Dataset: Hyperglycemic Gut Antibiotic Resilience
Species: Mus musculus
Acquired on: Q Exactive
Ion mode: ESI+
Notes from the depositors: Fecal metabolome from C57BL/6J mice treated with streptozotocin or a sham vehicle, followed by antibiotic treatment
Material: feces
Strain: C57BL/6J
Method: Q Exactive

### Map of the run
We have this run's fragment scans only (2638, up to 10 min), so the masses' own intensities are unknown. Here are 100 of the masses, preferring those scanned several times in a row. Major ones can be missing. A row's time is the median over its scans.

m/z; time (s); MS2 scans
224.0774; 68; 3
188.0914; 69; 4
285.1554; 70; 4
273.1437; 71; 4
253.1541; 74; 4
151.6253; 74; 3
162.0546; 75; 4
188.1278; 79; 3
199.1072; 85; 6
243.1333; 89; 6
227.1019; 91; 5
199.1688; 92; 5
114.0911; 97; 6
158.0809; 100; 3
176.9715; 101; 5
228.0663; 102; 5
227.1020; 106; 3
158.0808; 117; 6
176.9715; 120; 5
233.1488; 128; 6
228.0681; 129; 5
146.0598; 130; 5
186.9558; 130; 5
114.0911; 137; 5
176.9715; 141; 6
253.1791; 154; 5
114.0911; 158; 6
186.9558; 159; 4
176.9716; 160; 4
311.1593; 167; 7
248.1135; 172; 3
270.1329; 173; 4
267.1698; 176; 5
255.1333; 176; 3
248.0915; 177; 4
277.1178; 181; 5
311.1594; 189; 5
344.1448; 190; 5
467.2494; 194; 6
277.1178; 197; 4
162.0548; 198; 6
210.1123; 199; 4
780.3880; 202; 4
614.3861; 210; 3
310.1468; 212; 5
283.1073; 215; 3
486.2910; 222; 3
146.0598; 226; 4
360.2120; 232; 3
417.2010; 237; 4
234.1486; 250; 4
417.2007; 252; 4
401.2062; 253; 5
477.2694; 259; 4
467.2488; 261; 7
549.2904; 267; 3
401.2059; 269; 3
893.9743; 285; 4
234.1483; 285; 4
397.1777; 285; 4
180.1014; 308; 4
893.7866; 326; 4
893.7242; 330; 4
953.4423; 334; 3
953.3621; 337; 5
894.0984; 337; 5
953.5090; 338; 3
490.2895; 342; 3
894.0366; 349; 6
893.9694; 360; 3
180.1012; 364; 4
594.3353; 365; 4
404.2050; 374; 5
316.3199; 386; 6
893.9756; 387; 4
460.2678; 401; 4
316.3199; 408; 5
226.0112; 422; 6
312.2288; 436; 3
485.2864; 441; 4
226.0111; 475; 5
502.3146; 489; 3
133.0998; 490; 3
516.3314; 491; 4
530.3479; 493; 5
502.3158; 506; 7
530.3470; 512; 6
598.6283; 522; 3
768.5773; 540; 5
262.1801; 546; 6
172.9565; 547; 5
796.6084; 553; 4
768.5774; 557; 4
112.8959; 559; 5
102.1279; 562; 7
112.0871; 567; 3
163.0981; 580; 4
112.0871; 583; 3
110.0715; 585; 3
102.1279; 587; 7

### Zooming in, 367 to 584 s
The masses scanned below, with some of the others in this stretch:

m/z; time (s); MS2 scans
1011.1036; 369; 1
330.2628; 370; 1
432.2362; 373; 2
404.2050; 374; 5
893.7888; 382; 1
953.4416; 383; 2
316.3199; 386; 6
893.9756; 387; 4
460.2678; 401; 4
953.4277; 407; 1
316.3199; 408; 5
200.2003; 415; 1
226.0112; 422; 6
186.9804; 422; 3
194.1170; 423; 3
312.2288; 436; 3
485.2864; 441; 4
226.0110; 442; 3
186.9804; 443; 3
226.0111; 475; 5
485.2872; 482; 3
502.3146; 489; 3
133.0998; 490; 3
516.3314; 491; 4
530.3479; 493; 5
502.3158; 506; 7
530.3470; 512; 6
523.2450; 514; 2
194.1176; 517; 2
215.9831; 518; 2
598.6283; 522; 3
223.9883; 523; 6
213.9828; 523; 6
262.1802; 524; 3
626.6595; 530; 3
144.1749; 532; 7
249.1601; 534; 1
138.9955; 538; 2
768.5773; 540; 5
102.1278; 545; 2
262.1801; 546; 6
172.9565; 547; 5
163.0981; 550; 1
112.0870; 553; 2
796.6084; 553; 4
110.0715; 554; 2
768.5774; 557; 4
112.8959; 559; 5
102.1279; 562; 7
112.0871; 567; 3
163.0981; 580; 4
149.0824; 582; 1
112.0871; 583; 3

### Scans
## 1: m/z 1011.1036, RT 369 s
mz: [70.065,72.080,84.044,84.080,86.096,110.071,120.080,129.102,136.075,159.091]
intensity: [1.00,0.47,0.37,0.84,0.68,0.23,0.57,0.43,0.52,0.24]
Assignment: By mass alone: 159.091 C10H11N2+, 120.080 C8H10N+, 86.096 C5H12N+, 84.080 C5H10N+, 84.044 C4H6NO+, 72.080 C4H10N+, 70.065 C4H8N+. Often a marker: 159.091 (tryptophan immonium), 120.080 (phenylalanine immonium), 86.096 (leucine or isoleucine immonium); isomers are possible.

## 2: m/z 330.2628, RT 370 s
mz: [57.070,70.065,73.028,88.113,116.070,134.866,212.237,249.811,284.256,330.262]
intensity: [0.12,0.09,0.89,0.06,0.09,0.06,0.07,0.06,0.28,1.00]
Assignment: The ion is C18H36NO4+. Estimated probability 0.99.
Fragment ions: m/z 330.262 C18H36NO4+ precursor | m/z 284.256 C17H34NO2+ (CH2O2 lost) | m/z 212.237 C14H30N+ | m/z 116.070 C5H10NO2+ | m/z 73.028 C3H5O2+ | m/z 70.065 C4H8N+ | m/z 57.070 C4H9+

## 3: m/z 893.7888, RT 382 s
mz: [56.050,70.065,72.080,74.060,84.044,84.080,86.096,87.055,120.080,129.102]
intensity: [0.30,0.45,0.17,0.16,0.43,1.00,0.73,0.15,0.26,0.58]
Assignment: By mass alone: 120.080 C8H10N+, 87.055 C3H7N2O+, 86.096 C5H12N+, 84.080 C5H10N+, 84.044 C4H6NO+, 74.060 C3H8NO+, 72.080 C4H10N+, 70.065 C4H8N+, 56.050 C3H6N+. Often a marker: 120.080 (phenylalanine immonium), 86.096 (leucine or isoleucine immonium), 84.080 (lysine or pipecolate immonium); isomers are possible.

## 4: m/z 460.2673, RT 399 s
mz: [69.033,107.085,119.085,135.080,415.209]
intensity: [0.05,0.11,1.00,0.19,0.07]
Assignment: Best ion formula, uncertain: C26H38NO6+. This scan alone may not settle the call. Estimated probability 0.69.
Fragment ions: m/z 415.209 C24H31O6+ (C2H7N lost) | m/z 135.080 C9H11O+ | m/z 119.085 C9H11+ | m/z 107.085 C8H11+ | m/z 69.033 C4H5O+

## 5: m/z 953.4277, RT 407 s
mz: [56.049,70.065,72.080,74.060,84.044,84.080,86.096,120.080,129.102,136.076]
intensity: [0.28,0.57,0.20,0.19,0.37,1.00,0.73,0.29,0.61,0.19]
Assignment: By mass alone: 136.076 C8H10NO+, 120.080 C8H10N+, 86.096 C5H12N+, 84.080 C5H10N+, 84.044 C4H6NO+, 74.060 C3H8NO+, 72.080 C4H10N+, 70.065 C4H8N+, 56.049 C3H6N+. Often a marker: 136.076 (tyrosine immonium), 120.080 (phenylalanine immonium), 86.096 (leucine or isoleucine immonium); isomers are possible.

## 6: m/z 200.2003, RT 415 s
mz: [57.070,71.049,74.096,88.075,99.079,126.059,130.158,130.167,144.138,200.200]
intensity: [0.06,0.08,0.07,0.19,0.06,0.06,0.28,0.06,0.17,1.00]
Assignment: Ion C12H26NO+, likely [M+H]+ of C12H25NO; structure open. Estimated probability 0.97.
Ranked candidates for C12H25NO [M+H]+: 0.47 N,N-dibutylbutanamide, CCCCN(CCCC)C(=O)CCC | 0.53 not listed
Fragment ions: m/z 200.200 C12H26NO+ precursor | m/z 144.138 C8H18NO+ (C4H8 lost) | m/z 130.158 C8H20N+ (C4H6O lost) | m/z 88.075 C4H10NO+ | m/z 74.096 C4H12N+ | m/z 71.049 C4H7O+ | m/z 57.070 C4H9+

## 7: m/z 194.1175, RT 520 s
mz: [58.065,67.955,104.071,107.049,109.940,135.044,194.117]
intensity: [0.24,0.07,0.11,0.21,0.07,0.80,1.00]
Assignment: [M]+ of C11H16NO2; best candidate, uncertain: (4-carboxyphenyl)methyl-trimethylazanium, C[N+](C)(C)Cc1ccc(C(=O)O)cc1. Estimated probability 0.56.
Ranked candidates for C11H16NO2 [M]+: 0.56 (4-carboxyphenyl)methyl-trimethylazanium, C[N+](C)(C)Cc1ccc(C(=O)O)cc1 | 0.06 (3-carboxyphenyl)methyl-trimethylazanium, C[N+](C)(C)Cc1cccc(C(=O)O)c1 | 0.38 not listed
Fragment ions: m/z 194.117 C11H16NO2+ precursor | m/z 135.044 C8H7O2+ (C3H9N lost) | m/z 107.049 C7H7O+ (C4H9NO lost) | m/z 104.071 C4H10NO2+ (C7H6 lost) | m/z 58.065 C3H8N+

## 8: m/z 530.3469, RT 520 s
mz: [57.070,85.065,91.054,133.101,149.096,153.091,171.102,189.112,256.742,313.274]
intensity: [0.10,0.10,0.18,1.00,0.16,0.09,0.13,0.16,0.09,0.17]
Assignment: Ion C31H48NO6+, likely [M+NH4]+ of C31H44O6; structure open. Estimated probability 0.86. Class: Benzene and substituted derivatives.
Fragment ions: m/z 313.274 C19H37O3+ | m/z 189.112 C9H17O4+ | m/z 171.102 C9H15O3+ | m/z 153.091 C9H13O2+ | m/z 149.096 C10H13O+ | m/z 133.101 C10H13+ | m/z 91.054 C7H7+ | m/z 85.065 C5H9O+ | m/z 57.070 C4H9+

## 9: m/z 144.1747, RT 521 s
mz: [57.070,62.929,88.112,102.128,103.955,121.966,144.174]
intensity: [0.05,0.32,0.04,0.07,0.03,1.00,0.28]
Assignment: Best ion formula, uncertain: C9H22N+. Some main peaks are unassigned, so the spectrum may be mixed.

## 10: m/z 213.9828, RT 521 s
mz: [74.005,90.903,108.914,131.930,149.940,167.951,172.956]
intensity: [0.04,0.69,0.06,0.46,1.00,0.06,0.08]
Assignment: Reads as inorganic or metal-containing ion. Estimated probability 0.80.

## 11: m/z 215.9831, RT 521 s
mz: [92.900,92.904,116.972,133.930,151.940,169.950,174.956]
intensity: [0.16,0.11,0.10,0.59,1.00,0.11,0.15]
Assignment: Reads as inorganic or metal-containing ion. Estimated probability 0.80.

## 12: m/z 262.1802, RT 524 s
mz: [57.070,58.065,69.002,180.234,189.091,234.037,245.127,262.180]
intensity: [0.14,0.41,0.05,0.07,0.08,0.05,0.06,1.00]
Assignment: Ion C16H24NO2+, likely [M+H]+ of C16H23NO2; structure open. Estimated probability 0.71.
Fragment ions: m/z 262.180 C16H24NO2+ precursor | m/z 189.091 C12H13O2+ (C4H11N lost) | m/z 58.065 C3H8N+ | m/z 57.070 C4H9+

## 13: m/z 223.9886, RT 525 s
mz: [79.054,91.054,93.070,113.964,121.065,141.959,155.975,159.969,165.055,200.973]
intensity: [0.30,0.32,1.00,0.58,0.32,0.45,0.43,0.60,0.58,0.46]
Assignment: Reads as inorganic or metal-containing ion. Estimated probability 0.80.

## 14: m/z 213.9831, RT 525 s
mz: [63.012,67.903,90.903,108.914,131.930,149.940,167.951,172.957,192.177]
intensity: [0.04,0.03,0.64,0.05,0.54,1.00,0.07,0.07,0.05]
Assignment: Reads as inorganic or metal-containing ion. Estimated probability 0.80.

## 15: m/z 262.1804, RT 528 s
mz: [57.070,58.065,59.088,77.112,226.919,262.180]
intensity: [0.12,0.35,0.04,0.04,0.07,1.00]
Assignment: Ion C16H24NO2+, likely [M+H]+ of C16H23NO2; structure open. Estimated probability 0.85.
Fragment ions: m/z 262.180 C16H24NO2+ precursor | m/z 58.065 C3H8N+ | m/z 57.070 C4H9+

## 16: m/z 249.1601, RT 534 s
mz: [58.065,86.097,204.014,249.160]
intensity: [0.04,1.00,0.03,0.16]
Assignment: By mass alone: 86.097 C5H12N+. Often a marker: 86.097 (leucine or isoleucine immonium); isomers are possible. Candidate ion formulas, none certain: C14H21N2O2+ 0.37.

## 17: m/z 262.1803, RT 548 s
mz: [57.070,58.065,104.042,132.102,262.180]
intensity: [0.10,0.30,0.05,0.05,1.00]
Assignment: The ion is C16H24NO2+. Estimated probability 0.93.
Fragment ions: m/z 262.180 C16H24NO2+ precursor | m/z 132.102 C6H14NO2+ | m/z 58.065 C3H8N+ | m/z 57.070 C4H9+

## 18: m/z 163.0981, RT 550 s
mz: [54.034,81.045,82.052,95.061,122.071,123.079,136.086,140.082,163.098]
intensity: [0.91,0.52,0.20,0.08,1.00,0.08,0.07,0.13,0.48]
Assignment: The ion is C8H11N4+. Estimated probability 1.00.
Fragment ions: m/z 163.098 C8H11N4+ precursor | m/z 136.086 C7H10N3+ (HCN lost) | m/z 122.071 C6H8N3+ (C2H3N lost) | m/z 95.061 C5H7N2+ (C3H4N2 lost) | m/z 81.045 C4H5N2+ (C4H6N2 lost) | m/z 54.034 C3H4N+

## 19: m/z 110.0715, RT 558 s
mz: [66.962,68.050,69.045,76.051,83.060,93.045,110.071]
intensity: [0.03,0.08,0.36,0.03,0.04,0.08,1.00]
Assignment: The ion is C5H8N3+. Estimated probability 1.00.
Fragment ions: m/z 110.071 C5H8N3+ precursor | m/z 93.045 C5H5N2+ (NH3 lost) | m/z 83.060 C4H7N2+ (HCN lost) | m/z 69.045 C3H5N2+ (C2H3N lost) | m/z 68.050 C4H6N+ (CH2N2 lost)

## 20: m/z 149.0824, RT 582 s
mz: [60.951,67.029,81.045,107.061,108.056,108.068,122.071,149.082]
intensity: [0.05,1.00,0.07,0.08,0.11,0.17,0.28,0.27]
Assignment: Ion C7H9N4+, likely [M+H]+ of C7H8N4; structure open. Estimated probability 0.88.
Ranked candidates for C7H8N4 [M+H]+: 0.15 (2,6-dimethylpyrimidin-4-yl)cyanamide, Cc1cc(NC#N)nc(C)n1 | 0.10 5,7-dimethyl-[1,2,4]triazolo[1,5-a]pyrimidine, Cc1cc(C)n2ncnc2n1 | 0.05 5,7-dimethyl-[1,2,4]triazolo[4,3-c]pyrimidine, Cc1cc2nncn2c(C)n1 | 0.03 5,7-Dimethyl-[1,2,4]triazolo[4,3-a]pyrimidine, Cc1cc(C)n2cnnc2n1 | 0.67 not listed
Fragment ions: m/z 149.082 C7H9N4+ precursor | m/z 122.071 C6H8N3+ (HCN lost) | m/z 108.068 C6H8N2+• | m/z 108.056 C5H6N3+ (C2H3N lost) | m/z 107.061 C6H7N2+ (CH2N2 lost) | m/z 81.045 C4H5N2+ (C3H4N2 lost) | m/z 67.029 C3H3N2+ (C4H6N2 lost)

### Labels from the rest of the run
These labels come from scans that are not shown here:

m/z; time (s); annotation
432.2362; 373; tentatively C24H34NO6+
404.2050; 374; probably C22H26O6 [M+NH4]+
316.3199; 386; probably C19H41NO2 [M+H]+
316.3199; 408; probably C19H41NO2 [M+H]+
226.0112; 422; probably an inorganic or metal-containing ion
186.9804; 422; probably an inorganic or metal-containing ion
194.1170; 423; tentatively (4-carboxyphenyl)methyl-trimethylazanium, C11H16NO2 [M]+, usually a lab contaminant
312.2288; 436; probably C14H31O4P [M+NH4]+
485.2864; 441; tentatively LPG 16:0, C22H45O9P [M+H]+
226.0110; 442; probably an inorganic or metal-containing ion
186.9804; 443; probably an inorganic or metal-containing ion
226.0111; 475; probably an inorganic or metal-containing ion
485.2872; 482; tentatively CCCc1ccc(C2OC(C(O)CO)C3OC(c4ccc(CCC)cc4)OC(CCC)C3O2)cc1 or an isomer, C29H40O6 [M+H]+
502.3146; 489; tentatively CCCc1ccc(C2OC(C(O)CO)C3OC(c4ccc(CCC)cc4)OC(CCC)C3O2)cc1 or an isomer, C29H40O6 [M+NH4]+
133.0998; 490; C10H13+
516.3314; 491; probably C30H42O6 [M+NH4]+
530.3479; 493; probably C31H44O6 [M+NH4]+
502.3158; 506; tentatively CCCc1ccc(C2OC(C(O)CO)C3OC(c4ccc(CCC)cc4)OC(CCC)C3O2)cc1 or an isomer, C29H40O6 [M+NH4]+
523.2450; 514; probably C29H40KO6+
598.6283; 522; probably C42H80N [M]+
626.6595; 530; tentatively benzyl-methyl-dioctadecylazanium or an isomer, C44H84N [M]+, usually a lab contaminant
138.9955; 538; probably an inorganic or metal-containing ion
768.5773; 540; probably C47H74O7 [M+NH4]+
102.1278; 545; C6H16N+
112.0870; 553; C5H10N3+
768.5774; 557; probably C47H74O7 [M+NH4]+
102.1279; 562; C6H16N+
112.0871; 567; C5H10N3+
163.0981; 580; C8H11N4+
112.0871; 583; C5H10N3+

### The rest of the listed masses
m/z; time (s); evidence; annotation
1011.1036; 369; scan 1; not assigned
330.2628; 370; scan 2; C18H36NO4+
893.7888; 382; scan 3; not assigned
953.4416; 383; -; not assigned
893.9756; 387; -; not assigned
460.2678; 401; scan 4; tentatively C26H38NO6+
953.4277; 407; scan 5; not assigned
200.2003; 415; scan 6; probably C12H25NO [M+H]+
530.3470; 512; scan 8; probably C31H44O6 [M+NH4]+
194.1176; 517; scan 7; tentatively (4-carboxyphenyl)methyl-trimethylazanium, C11H16NO2 [M]+, usually a lab contaminant
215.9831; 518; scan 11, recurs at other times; probably an inorganic or metal-containing ion (perhaps background, or a peak's tail)
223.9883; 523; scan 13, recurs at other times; probably an inorganic or metal-containing ion (perhaps background, or a peak's tail)
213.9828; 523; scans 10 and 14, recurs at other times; probably an inorganic or metal-containing ion (perhaps background, or a peak's tail)
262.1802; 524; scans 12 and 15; probably C16H23NO2 [M+H]+
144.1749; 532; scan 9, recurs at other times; tentatively C9H22N+ (the spectrum may be mixed) (perhaps background, or a peak's tail)
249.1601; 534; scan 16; not assigned
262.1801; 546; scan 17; C16H24NO2+
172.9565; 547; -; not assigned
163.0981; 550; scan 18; C8H11N4+
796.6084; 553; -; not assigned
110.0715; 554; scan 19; C5H8N3+
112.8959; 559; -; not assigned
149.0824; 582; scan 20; probably C7H8N4 [M+H]+